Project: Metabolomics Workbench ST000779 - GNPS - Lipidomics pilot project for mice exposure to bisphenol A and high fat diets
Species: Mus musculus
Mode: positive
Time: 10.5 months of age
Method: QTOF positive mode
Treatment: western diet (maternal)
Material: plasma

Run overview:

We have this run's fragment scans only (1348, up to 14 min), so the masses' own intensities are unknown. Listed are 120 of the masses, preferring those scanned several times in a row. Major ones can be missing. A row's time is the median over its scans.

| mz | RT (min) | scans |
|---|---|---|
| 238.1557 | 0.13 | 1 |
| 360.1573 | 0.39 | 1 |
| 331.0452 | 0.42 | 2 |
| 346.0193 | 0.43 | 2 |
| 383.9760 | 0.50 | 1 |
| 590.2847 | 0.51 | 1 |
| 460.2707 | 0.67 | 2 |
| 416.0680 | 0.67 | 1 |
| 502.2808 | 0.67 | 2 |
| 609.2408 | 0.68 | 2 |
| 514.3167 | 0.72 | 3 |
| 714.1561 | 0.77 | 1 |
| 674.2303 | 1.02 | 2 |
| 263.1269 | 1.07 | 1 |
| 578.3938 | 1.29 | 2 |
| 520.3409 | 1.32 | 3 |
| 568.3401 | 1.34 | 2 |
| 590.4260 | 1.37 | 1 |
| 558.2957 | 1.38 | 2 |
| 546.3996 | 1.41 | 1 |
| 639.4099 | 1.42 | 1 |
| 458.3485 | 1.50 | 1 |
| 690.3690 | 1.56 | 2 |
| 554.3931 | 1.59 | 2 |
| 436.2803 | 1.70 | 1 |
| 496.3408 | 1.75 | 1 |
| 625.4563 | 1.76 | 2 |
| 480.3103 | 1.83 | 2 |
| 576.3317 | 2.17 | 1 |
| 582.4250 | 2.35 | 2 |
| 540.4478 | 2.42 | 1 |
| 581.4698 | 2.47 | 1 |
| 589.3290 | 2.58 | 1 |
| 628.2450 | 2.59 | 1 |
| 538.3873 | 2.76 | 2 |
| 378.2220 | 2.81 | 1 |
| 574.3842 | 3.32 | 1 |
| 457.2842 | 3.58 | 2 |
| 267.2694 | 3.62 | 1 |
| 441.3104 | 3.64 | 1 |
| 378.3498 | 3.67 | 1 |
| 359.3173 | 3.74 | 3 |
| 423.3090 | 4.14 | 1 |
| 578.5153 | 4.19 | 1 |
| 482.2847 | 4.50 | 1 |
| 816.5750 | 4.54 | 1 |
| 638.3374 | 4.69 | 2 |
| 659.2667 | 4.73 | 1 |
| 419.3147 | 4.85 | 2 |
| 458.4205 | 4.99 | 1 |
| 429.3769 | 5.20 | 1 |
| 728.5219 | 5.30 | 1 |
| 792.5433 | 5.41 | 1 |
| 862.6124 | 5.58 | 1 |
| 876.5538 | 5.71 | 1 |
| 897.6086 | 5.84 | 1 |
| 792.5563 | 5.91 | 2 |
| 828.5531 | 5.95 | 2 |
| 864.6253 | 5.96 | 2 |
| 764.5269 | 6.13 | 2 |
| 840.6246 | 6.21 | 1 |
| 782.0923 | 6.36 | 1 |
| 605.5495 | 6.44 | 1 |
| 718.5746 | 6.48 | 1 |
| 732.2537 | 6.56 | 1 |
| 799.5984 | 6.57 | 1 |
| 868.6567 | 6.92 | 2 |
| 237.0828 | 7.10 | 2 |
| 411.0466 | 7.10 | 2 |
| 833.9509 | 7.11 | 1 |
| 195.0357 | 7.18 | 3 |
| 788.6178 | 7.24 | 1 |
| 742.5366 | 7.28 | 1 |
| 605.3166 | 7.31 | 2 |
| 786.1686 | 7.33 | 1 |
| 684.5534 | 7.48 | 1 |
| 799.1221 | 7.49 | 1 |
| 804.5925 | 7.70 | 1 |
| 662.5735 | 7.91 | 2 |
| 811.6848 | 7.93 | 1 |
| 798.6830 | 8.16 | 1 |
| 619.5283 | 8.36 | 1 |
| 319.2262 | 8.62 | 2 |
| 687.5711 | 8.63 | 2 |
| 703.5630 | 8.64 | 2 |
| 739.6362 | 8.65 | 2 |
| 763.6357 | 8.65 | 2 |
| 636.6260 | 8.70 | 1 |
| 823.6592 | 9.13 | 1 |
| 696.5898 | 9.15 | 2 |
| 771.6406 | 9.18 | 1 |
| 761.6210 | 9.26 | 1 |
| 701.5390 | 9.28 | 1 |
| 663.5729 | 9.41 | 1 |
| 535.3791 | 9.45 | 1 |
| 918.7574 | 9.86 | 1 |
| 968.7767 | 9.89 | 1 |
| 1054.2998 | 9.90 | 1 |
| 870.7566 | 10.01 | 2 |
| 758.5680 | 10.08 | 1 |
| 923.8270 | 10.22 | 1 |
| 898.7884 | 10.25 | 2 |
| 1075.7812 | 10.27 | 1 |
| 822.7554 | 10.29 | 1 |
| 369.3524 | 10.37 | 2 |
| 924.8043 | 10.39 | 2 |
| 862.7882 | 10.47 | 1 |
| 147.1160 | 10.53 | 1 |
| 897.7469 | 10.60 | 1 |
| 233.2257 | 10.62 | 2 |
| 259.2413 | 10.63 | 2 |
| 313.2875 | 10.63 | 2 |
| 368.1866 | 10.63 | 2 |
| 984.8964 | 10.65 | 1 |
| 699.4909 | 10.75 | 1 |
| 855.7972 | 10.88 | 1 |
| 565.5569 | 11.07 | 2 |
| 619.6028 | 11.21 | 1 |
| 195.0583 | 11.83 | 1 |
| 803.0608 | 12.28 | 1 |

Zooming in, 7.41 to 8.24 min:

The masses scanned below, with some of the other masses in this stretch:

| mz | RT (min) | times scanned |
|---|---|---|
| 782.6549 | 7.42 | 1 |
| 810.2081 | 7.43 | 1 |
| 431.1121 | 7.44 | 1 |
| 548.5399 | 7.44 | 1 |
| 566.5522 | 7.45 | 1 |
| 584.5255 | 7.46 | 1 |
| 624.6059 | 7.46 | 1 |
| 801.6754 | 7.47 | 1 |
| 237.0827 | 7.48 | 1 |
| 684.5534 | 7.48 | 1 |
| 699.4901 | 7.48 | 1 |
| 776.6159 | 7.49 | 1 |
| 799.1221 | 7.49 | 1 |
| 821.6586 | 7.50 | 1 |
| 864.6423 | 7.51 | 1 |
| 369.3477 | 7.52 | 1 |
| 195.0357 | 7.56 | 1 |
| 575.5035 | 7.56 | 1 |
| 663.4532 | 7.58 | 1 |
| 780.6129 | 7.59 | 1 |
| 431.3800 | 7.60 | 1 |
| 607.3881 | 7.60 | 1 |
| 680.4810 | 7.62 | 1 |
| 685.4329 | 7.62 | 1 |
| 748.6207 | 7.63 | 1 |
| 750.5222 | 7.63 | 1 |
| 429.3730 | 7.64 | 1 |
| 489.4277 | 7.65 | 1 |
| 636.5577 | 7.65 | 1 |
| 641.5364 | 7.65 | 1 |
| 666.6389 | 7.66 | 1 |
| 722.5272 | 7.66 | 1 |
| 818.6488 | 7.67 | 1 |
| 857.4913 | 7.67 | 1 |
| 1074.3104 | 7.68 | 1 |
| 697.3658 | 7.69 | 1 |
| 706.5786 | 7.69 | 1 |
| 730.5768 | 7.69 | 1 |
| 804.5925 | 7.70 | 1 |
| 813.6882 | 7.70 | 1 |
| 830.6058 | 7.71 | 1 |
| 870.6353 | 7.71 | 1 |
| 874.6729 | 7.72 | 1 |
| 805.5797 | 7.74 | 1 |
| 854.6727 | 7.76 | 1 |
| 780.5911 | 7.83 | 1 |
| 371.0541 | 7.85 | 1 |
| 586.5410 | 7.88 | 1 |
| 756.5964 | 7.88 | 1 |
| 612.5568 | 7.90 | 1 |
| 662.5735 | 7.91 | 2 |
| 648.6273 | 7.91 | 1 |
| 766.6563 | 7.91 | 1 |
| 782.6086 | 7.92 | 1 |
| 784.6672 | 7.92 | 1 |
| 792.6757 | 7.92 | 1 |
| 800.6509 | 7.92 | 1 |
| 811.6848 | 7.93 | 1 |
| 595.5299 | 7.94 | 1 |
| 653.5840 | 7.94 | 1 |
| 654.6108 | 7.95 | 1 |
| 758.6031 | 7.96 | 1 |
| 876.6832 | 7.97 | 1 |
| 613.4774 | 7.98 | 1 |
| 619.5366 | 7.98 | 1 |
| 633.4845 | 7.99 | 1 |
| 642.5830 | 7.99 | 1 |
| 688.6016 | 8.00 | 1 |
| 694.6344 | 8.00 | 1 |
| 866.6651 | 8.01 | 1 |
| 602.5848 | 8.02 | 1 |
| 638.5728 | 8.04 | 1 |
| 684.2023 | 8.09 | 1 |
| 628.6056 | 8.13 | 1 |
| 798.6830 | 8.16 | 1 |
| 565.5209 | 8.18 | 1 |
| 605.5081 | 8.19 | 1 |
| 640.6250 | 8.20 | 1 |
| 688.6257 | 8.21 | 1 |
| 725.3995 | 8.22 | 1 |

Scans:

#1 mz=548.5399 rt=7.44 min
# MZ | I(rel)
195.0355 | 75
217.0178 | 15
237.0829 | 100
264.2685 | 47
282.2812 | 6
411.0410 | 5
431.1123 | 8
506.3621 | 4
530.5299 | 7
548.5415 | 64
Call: Tentative composition C36H70NO2+. Much of the strong signal is not assigned to this ion.

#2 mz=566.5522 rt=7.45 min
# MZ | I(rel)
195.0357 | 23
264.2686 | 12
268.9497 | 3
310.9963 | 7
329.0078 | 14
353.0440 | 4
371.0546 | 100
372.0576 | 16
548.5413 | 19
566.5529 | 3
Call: Tentative composition C36H72NO3+. Much of the strong signal is not assigned to this ion.

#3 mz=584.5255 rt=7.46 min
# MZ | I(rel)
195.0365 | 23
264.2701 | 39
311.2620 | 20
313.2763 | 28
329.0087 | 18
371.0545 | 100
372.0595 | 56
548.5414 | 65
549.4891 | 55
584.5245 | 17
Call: Ion formula C35H70NO5+; adduct and structure open. Much of the strong signal is not assigned to this ion.

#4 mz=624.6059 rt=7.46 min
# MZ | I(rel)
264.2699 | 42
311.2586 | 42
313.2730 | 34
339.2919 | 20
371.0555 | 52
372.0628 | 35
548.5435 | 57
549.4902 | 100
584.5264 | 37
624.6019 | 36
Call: Reads as inorganic or metal-containing ion. This scan alone may not settle the call. Estimated probability 0.78.

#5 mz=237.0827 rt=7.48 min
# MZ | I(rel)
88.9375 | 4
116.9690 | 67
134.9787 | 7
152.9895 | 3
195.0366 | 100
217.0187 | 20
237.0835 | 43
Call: Reads as inorganic or metal-containing ion. Estimated probability 0.93.

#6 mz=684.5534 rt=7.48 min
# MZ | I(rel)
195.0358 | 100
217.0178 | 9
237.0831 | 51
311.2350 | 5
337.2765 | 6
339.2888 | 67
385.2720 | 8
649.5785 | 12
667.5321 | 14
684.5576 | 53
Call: Tentative composition C43H74NO5+. This scan alone may not settle the call. Much of the strong signal is not assigned to this ion.

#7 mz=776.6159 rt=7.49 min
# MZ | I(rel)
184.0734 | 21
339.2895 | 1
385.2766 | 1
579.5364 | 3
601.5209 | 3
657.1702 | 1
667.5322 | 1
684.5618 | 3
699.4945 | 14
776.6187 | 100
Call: [M+H]+ of PC 35:0, C43H86NO8P (rule-based lipid annotation).
Peak formulas, by exact mass:
  184.0734 = C5H15NO4P+
  339.2895 = C21H39O3+
  385.2766 = C25H37O3+
  579.5364 = C37H71O4+ loss of C6H16NO4P
  667.5322 = C36H76O8P+ loss of C7H11N
  776.6187 = C43H87NO8P+ precursor

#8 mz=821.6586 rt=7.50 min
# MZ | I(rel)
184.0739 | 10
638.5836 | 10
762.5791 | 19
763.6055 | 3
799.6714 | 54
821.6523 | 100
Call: Ion formula C46H91N2NaO6P+; adduct and structure open.

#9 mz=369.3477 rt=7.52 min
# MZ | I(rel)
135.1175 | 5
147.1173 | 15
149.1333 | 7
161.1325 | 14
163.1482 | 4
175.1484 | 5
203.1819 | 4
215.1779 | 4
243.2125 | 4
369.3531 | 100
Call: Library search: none. Tentative formulas, best first: C22H45N2O2+ 0.25. Small ions: 163.1482 C12H19+, 161.1325 C12H17+, 149.1333 C11H17+, 147.1173 C11H15+, 135.1175 C10H15+.

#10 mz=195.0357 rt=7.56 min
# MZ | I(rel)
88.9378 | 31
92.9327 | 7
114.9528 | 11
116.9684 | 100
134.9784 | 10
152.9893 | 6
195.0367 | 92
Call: Reads as inorganic or metal-containing ion. Estimated probability 0.80.

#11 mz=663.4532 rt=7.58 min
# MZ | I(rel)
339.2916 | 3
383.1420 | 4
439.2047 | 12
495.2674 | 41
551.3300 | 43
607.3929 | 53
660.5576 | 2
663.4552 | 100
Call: Neutral formula C42H63O4P ([M+H]+); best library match Tris(2,4-di-tert-butylphenyl)phosphate, SMILES CC(C)(C)c1ccc(OP(=O)(Oc2ccc(C(C)(C)C)cc2C(C)(C)C)Oc2ccc(C(C)(C)C)cc2C(C)(C)C)c(C(C)(C)C)c1. Belongs to Organic acids and derivatives > Organic phosphoric acids and derivatives.
Peak formulas, by exact mass:
  383.1420 = C22H24O4P+
  439.2047 = C26H32O4P+
  495.2674 = C30H40O4P+ loss of C12H24
  551.3300 = C34H48O4P+ loss of C8H16
  607.3929 = C38H56O4P+ loss of C4H8
  663.4552 = C42H64O4P+ precursor

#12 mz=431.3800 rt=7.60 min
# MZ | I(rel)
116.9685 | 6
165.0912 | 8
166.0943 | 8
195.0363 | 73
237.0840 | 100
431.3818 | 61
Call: Tentative composition C29H49O2+. What was isolated is the M+2 isotope of that ion.

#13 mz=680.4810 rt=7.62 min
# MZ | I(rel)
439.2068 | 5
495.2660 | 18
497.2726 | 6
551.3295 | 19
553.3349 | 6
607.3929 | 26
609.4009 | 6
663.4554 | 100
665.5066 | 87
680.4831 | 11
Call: Elutes with scan 11, and the two masses fit one molecule, C42H63O4P, as [M+H]+ there and [M+NH4]+ here. Likely Tris(2,4-di-tert-butylphenyl)phosphate, CC(C)(C)c1ccc(OP(=O)(Oc2ccc(C(C)(C)C)cc2C(C)(C)C)Oc2ccc(C(C)(C)C)cc2C(C)(C)C)c(C(C)(C)C)c1 or a close isomer (C42H63O4P, [M+NH4]+). Estimated probability 0.79.
Structure candidates for C42H63O4P [M+NH4]+, most likely first:
  0.50 Tris(2,4-di-tert-butylphenyl)phosphate, CC(C)(C)c1ccc(OP(=O)(Oc2ccc(C(C)(C)C)cc2C(C)(C)C)Oc2ccc(C(C)(C)C)cc2C(C)(C)C)c(C(C)(C)C)c1
  0.14 tris(3,5-ditert-butylphenyl) phosphate, CC(C)(C)c1cc(OP(=O)(Oc2cc(C(C)(C)C)cc(C(C)(C)C)c2)Oc2cc(C(C)(C)C)cc(C(C)(C)C)c2)cc(C(C)(C)C)c1
  0.04 tris(2,5-ditert-butylphenyl) phosphate, CC(C)(C)c1ccc(C(C)(C)C)c(OP(=O)(Oc2cc(C(C)(C)C)ccc2C(C)(C)C)Oc2cc(C(C)(C)C)ccc2C(C)(C)C)c1
  0.04 tris(3,4-ditert-butylphenyl) phosphate, CC(C)(C)c1ccc(OP(=O)(Oc2ccc(C(C)(C)C)c(C(C)(C)C)c2)Oc2ccc(C(C)(C)C)c(C(C)(C)C)c2)cc1C(C)(C)C
  0.28 none of these
Peak formulas, by exact mass:
  439.2068 = C26H32O4P+
  495.2660 = C30H40O4P+ loss of C12H27N
  551.3295 = C34H48O4P+ loss of C8H19N
  607.3929 = C38H56O4P+ loss of C4H11N
  663.4554 = C42H64O4P+ loss of NH3
  680.4831 = C42H67NO4P+ precursor

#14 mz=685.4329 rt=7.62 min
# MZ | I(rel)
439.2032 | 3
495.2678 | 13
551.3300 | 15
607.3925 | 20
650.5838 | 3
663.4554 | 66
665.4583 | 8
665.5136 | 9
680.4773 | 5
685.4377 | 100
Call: Appears at about the same time as scan 11, and the two masses fit one molecule, C42H63O4P, as [M+H]+ there and [M+Na]+ here. The ion is then C42H63NaO4P+.

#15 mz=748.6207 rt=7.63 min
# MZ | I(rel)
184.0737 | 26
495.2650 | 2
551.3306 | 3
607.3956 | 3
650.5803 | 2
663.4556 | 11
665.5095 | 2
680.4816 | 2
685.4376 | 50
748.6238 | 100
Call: ether phosphatidylcholine; PC O-34:0; C42H86NO7P; [M+H]+.
Peak formulas, by exact mass:
  184.0737 = C5H15NO4P+
  748.6238 = C42H87NO7P+ precursor

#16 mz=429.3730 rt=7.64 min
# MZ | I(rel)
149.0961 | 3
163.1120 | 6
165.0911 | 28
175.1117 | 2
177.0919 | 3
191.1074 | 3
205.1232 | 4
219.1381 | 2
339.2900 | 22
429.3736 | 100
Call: Ion formula C29H49O2+; adduct and structure open. Estimated probability 0.99. Likely class: Prenol lipids.
Structure candidates, most likely first:
  0.12 Cc1c(C)c2c(c(C)c1O)C=CC(C)(CCCC(C)CCCC(C)CCCC(C)C)O2 as [M+H]+
  0.09 Tocopherylquinone, CC1=C(C)C(=O)C(CCC(C)(O)CCCC(C)CCCC(C)CCCC(C)C)=C(C)C1=O as [M+H-H2O]+
  0.04 Cc1c(C)c2c(c(C)c1O)CCC(C)(CCCC(C)CCCC(C)CCCC(C)(C)O)O2 as [M+H-H2O]+
  0.03 13-hydroxy-alpha-tocopherol, Cc1c(C)c2c(c(C)c1O)CCC(C)(CCCC(C)CCCC(C)CCCC(C)CO)O2 as [M+H-H2O]+
  0.72 none of these
Peak formulas, by exact mass:
  149.0961 = C10H13O+
  163.1120 = C11H15O+
  165.0911 = C10H13O2+
  175.1117 = C12H15O+
  177.0919 = C11H13O2+
  191.1074 = C12H15O2+
  205.1232 = C13H17O2+
  219.1381 = C14H19O2+
  429.3736 = C29H49O2+ precursor

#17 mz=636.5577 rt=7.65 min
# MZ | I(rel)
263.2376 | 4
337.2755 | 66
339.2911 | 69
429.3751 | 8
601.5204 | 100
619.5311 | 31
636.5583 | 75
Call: The fragments point to diacylglycerol: DG 18:1_18:2, C39H70O5, [M+NH4]+.
Peak formulas, by exact mass:
  337.2755 = C21H37O3+
  339.2911 = C21H39O3+
  601.5204 = C39H69O4+ loss of H2O + NH3
  619.5311 = C39H71O5+ loss of NH3
  636.5583 = C39H74NO5+ precursor

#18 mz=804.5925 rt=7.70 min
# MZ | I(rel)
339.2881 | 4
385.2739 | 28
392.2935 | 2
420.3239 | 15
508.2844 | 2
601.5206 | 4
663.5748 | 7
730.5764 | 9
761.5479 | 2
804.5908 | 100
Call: Probably PE O-42:7, C47H82NO7P, as [M+H]+. Estimated probability 0.71.
Peak formulas, by exact mass:
  392.2935 = C20H43NO4P+
  420.3239 = C22H47NO4P+
  508.2844 = C27H43NO6P+
  601.5206 = C39H69O4+
  663.5748 = C45H75O3+ loss of C2H8NO4P
  761.5479 = C45H78O7P+ loss of C2H5N
  804.5908 = C47H83NO7P+ precursor

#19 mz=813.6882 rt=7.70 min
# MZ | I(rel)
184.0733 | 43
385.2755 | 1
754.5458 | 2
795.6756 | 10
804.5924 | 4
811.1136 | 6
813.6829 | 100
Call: sphingomyelin; SM 42:2;O2; C47H93N2O6P; [M+H]+.
Peak formulas, by exact mass:
  184.0733 = C5H15NO4P+
  795.6756 = C47H92N2O5P+ loss of H2O
  813.6829 = C47H94N2O6P+ precursor

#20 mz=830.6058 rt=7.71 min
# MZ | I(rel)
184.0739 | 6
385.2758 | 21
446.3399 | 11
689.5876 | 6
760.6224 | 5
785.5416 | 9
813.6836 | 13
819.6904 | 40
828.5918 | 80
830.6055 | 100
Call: Tentative composition C49H85NO7P+. This scan alone may not settle the call.

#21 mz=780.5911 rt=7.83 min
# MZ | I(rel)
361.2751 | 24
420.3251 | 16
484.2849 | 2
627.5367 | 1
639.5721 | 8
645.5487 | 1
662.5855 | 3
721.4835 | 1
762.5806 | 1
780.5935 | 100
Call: Likely formula C45H82NO7P ([M+H]+, ion C45H83NO7P+). Estimated probability 0.98. Likely class: Glycerophospholipids.
Peak formulas, by exact mass:
  361.2751 = C23H37O3+
  420.3251 = C22H47NO4P+
  484.2849 = C25H43NO6P+
  627.5367 = C41H71O4+ loss of C4H12NO3P
  639.5721 = C43H75O3+ loss of C2H8NO4P
  762.5806 = C45H81NO6P+ loss of H2O
  780.5935 = C45H83NO7P+ precursor

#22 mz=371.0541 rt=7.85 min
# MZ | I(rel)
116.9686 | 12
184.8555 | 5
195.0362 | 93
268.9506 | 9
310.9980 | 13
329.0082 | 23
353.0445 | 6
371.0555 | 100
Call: Reads as metal adduct ion. This scan alone may not settle the call. Estimated probability 0.74.

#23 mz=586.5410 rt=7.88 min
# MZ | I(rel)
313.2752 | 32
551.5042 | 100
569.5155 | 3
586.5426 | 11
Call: The fragments point to diacylglycerol: DG 16:0_16:0, C35H68O5, [M+NH4]+.
Peak formulas, by exact mass:
  313.2752 = C19H37O3+
  551.5042 = C35H67O4+ loss of H2O + NH3
  586.5426 = C35H72NO5+ precursor

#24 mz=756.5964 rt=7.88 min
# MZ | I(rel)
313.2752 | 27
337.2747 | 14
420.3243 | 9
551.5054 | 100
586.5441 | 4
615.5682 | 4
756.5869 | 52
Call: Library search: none. Tentative formulas, best first: C43H83NO7P+ 0.27.

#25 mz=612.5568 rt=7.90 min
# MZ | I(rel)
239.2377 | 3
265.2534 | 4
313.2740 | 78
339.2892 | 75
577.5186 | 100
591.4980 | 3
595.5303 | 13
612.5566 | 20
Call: DG 16:0_18:1, C37H70O5, [M+NH4]+; diacylglycerol by its class-specific fragments. Chain lengths come from the fragments; sn-positions and double-bond positions are open.
Peak formulas, by exact mass:
  265.2534 = C18H33O+
  313.2740 = C19H37O3+
  339.2892 = C21H39O3+
  577.5186 = C37H69O4+ loss of H2O + NH3
  595.5303 = C37H71O5+ loss of NH3
  612.5566 = C37H74NO5+ precursor

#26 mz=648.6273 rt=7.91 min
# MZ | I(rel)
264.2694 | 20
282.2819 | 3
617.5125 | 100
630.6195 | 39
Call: Tentative composition C42H82NO3+. Much of the strong signal is not assigned to this ion.

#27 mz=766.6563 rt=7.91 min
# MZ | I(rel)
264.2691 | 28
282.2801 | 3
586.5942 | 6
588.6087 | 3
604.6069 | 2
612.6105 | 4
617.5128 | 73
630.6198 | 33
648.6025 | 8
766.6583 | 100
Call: Tentative composition C46H88NO7+.

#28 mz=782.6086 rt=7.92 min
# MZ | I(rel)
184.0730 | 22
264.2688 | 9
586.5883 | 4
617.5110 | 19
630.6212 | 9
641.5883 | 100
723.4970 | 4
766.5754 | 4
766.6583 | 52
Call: Ion formula C45H85NO7P+; adduct and structure open. Estimated probability 0.94. Likely class: Glycerophospholipids.
Peak formulas, by exact mass:
  184.0730 = C5H15NO4P+
  264.2688 = C18H34N+
  630.6212 = C42H80NO2+ loss of C3H5O5P
  641.5883 = C43H77O3+ loss of C2H8NO4P
  766.5754 = C44H81NO7P+ loss of CH4

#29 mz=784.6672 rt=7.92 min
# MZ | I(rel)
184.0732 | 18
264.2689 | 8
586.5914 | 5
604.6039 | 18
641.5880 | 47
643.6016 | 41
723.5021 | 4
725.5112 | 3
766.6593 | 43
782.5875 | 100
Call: Ion formula C46H90NO8+; adduct and structure open. Estimated probability 0.91.
Peak formulas, by exact mass:
  264.2689 = C18H34N+
  586.5914 = C40H76NO+ loss of C6H14O7
  604.6039 = C40H78NO2+ loss of C6H12O6
  641.5880 = C43H77O3+
  643.6016 = C43H79O3+
  766.6593 = C46H88NO7+ loss of H2O

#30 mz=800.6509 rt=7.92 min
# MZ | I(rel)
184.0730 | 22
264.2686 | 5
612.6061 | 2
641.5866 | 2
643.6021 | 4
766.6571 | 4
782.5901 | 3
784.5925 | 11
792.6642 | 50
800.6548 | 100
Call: Tentative composition C46H91NO7P+.

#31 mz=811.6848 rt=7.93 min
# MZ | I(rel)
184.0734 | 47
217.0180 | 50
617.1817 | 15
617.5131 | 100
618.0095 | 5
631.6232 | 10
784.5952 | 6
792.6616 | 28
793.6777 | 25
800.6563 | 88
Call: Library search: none. No formula scored well. Losses from the precursor: H2O to 793.6777, C6H12O6 to 631.6232.

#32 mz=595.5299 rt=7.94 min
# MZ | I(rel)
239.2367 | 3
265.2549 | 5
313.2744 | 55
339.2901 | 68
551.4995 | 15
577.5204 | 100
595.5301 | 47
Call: Elutes with scan 25, and the two masses fit one molecule, C37H70O5, as [M+NH4]+ there and [M+H]+ here. So this ion is probably C37H71O5+.
Peak formulas, by exact mass:
  265.2549 = C18H33O+
  313.2744 = C19H37O3+
  339.2901 = C21H39O3+
  577.5204 = C37H69O4+ loss of H2O
  595.5301 = C37H71O5+ precursor

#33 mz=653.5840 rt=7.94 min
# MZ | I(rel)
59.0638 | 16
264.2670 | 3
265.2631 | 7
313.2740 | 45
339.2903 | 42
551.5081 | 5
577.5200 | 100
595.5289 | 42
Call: Tentative composition C42H78NaO3+. Another ion of the same compound would help confirm this. Much of the strong signal is not assigned to this ion.

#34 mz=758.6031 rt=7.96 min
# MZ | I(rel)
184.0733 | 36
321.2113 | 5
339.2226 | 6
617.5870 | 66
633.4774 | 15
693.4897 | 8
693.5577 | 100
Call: Tentative composition C43H85NO7P+. This scan alone may not settle the call. Estimated probability 0.74.
Peak formulas, by exact mass:
  184.0733 = C5H15NO4P+
  617.5870 = C41H77O3+ loss of C2H8NO4P

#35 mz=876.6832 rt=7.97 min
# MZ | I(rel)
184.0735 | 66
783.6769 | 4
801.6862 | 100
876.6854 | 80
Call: Tentative composition C52H95NO7P+.

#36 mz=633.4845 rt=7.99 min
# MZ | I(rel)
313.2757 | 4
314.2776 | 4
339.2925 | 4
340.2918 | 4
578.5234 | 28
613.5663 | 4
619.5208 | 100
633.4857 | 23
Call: Tentative composition C37H70KO5+. Another ion of the same compound would help confirm this. Much of the strong signal is not assigned to this ion.

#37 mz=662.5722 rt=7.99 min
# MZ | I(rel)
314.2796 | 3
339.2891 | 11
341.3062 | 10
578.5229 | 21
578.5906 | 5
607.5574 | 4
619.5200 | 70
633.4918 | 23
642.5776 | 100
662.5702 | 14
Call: Tentative composition C41H76NO5+. Much of the strong signal is not assigned to this ion.

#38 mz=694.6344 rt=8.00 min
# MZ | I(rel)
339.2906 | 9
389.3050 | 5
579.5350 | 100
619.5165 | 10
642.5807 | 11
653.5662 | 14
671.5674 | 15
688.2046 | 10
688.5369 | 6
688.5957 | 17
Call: Tentative composition C43H84NO5+.
Peak formulas, by exact mass:
  339.2906 = C21H39O3+
  579.5350 = C37H71O4+ loss of C6H13NO

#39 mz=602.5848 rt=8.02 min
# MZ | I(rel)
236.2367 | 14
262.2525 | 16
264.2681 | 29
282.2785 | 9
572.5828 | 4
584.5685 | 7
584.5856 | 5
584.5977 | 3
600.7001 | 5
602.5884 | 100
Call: Tentative composition C40H76NO2+. This scan alone may not settle the call.

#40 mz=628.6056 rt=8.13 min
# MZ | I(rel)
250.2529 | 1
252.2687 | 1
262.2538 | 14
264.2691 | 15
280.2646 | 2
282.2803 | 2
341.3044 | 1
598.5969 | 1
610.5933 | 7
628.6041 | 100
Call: [M+H-H2O]+ of Cer 42:3;O2, C42H79NO3 (rule-based lipid annotation).
Peak formulas, by exact mass:
  250.2529 = C17H32N+
  252.2687 = C17H34N+
  262.2538 = C18H32N+
  264.2691 = C18H34N+
  280.2646 = C18H34NO+
  282.2803 = C18H36NO+
  598.5969 = C41H76NO+ loss of CH2O
  610.5933 = C42H76NO+ loss of H2O
  628.6041 = C42H78NO2+ precursor

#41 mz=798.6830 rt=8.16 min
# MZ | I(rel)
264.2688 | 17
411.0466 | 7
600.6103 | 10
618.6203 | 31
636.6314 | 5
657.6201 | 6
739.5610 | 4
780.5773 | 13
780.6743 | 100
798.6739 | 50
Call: Likely formula C47H91NO8 ([M+H]+, ion C47H92NO8+). Estimated probability 0.98. Likely class: Sphingolipids.
Peak formulas, by exact mass:
  264.2688 = C18H34N+
  600.6103 = C41H78NO+ loss of C6H14O7
  618.6203 = C41H80NO2+ loss of C6H12O6
  636.6314 = C41H82NO3+ loss of C6H10O5
  657.6201 = C44H81O3+
  780.6743 = C47H90NO7+ loss of H2O

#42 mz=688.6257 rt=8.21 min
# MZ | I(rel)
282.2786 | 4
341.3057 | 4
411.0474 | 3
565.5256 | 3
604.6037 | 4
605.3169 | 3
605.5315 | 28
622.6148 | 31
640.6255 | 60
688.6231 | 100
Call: Reads as inorganic or metal-containing ion. Estimated probability 0.80.

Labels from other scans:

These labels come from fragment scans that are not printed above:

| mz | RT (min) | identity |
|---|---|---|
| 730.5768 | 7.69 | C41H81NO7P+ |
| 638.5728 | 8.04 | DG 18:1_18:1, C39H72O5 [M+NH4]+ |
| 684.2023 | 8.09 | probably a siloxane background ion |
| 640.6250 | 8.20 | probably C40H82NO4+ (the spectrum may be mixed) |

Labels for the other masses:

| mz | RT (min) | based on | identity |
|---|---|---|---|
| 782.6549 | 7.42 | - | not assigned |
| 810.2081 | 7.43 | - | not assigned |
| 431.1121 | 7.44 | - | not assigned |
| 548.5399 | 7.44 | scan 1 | tentatively C36H70NO2+ (the spectrum may be mixed) |
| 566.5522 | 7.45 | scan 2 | tentatively C36H72NO3+ (the spectrum may be mixed) |
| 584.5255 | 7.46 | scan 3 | probably C35H70NO5+ (the spectrum may be mixed) |
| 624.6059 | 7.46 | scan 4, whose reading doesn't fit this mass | not assigned |
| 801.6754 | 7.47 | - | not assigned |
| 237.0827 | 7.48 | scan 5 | probably an inorganic or metal-containing ion |
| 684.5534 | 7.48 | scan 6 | tentatively C43H74NO5+ (the spectrum may be mixed) |
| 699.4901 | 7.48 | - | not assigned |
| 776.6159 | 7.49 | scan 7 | PC 35:0, C43H86NO8P [M+H]+ |
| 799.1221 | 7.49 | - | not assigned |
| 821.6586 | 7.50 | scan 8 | probably C46H91N2NaO6P+ |
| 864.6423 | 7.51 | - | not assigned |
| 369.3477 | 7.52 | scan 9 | not assigned |
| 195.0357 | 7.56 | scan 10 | probably an inorganic or metal-containing ion |
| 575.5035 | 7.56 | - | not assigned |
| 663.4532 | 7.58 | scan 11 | putatively Tris(2,4-di-tert-butylphenyl)phosphate, C42H63O4P [M+H]+, usually a lab contaminant |
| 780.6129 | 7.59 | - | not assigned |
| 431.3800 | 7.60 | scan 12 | perhaps an isotope peak of C29H49O2+ |
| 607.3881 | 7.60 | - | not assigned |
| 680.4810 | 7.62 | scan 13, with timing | probably [M+NH4]+ of the molecule that gives 663.4532 (putatively Tris(2,4-di-tert-butylphenyl)phosphate), usually a lab contaminant |
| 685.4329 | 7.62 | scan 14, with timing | probably [M+Na]+ of the molecule that gives 663.4532 (putatively Tris(2,4-di-tert-butylphenyl)phosphate), usually a lab contaminant |
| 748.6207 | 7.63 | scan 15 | PC O-34:0, C42H86NO7P [M+H]+ |
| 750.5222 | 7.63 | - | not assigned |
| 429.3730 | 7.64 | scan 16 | C29H49O2+ |
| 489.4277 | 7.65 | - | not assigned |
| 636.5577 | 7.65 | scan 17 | DG 18:1_18:2, C39H70O5 [M+NH4]+ |
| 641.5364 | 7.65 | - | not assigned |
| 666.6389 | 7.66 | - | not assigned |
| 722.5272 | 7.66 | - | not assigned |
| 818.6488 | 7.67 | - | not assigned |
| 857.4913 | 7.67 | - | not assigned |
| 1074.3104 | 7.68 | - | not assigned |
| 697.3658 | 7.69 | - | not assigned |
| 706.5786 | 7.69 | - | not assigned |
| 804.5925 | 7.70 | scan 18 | likely PE O-42:7, C47H82NO7P [M+H]+ |
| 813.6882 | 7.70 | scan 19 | SM 42:2;O2, C47H93N2O6P [M+H]+ |
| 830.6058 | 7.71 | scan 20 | tentatively C49H85NO7P+ |
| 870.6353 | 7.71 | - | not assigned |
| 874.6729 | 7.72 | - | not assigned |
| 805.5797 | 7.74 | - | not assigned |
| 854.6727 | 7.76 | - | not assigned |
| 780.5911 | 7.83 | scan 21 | probably C45H82NO7P [M+H]+ |
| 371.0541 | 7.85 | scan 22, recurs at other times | probably a metal adduct ion (perhaps background, or a peak's tail) |
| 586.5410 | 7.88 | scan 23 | DG 16:0_16:0, C35H68O5 [M+NH4]+ |
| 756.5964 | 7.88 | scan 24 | not assigned |
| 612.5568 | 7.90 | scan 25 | DG 16:0_18:1, C37H70O5 [M+NH4]+ |
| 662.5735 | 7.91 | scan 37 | tentatively C41H76NO5+ (the spectrum may be mixed) |
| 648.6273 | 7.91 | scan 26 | tentatively C42H82NO3+ (the spectrum may be mixed) |
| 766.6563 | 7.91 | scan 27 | tentatively C46H88NO7+ |
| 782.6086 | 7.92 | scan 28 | C45H85NO7P+ |
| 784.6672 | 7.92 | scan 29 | C46H90NO8+ |
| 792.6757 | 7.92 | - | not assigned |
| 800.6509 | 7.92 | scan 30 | tentatively C46H91NO7P+ |
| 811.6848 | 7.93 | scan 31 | not assigned |
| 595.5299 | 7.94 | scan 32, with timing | probably [M+H]+ of the molecule that gives 612.5568 (DG 16:0_18:1) |
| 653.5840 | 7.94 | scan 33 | tentatively C42H78NaO3+ (the spectrum may be mixed) |
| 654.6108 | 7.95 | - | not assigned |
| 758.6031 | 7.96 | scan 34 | tentatively C43H85NO7P+ |
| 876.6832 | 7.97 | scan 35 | tentatively C52H95NO7P+ |
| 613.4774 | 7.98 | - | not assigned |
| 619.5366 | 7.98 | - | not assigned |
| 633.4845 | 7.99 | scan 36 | tentatively C37H70KO5+ (the spectrum may be mixed) |
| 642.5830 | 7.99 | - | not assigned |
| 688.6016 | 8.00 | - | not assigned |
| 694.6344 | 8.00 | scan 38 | tentatively C43H84NO5+ |
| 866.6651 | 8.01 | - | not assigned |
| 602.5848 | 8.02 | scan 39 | tentatively C40H76NO2+ |
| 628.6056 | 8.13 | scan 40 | Cer 42:3;O2, C42H79NO3 [M+H-H2O]+ |
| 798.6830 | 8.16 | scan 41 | probably C47H91NO8 [M+H]+ |
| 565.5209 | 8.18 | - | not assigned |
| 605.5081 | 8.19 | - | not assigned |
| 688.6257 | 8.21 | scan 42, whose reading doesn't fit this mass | not assigned |
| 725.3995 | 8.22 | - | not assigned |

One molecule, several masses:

- At 7.58 min, 3 masses probably come from one molecule, putatively Tris(2,4-di-tert-butylphenyl)phosphate (C42H63O4P), usually a lab contaminant: 663.4532 [M+H]+, 685.4329 [M+Na]+ and 680.4810 [M+NH4]+.
- At 7.90 min, 2 masses probably come from one molecule, DG 16:0_18:1 (C37H70O5): 612.5568 [M+NH4]+ and 595.5299 [M+H]+.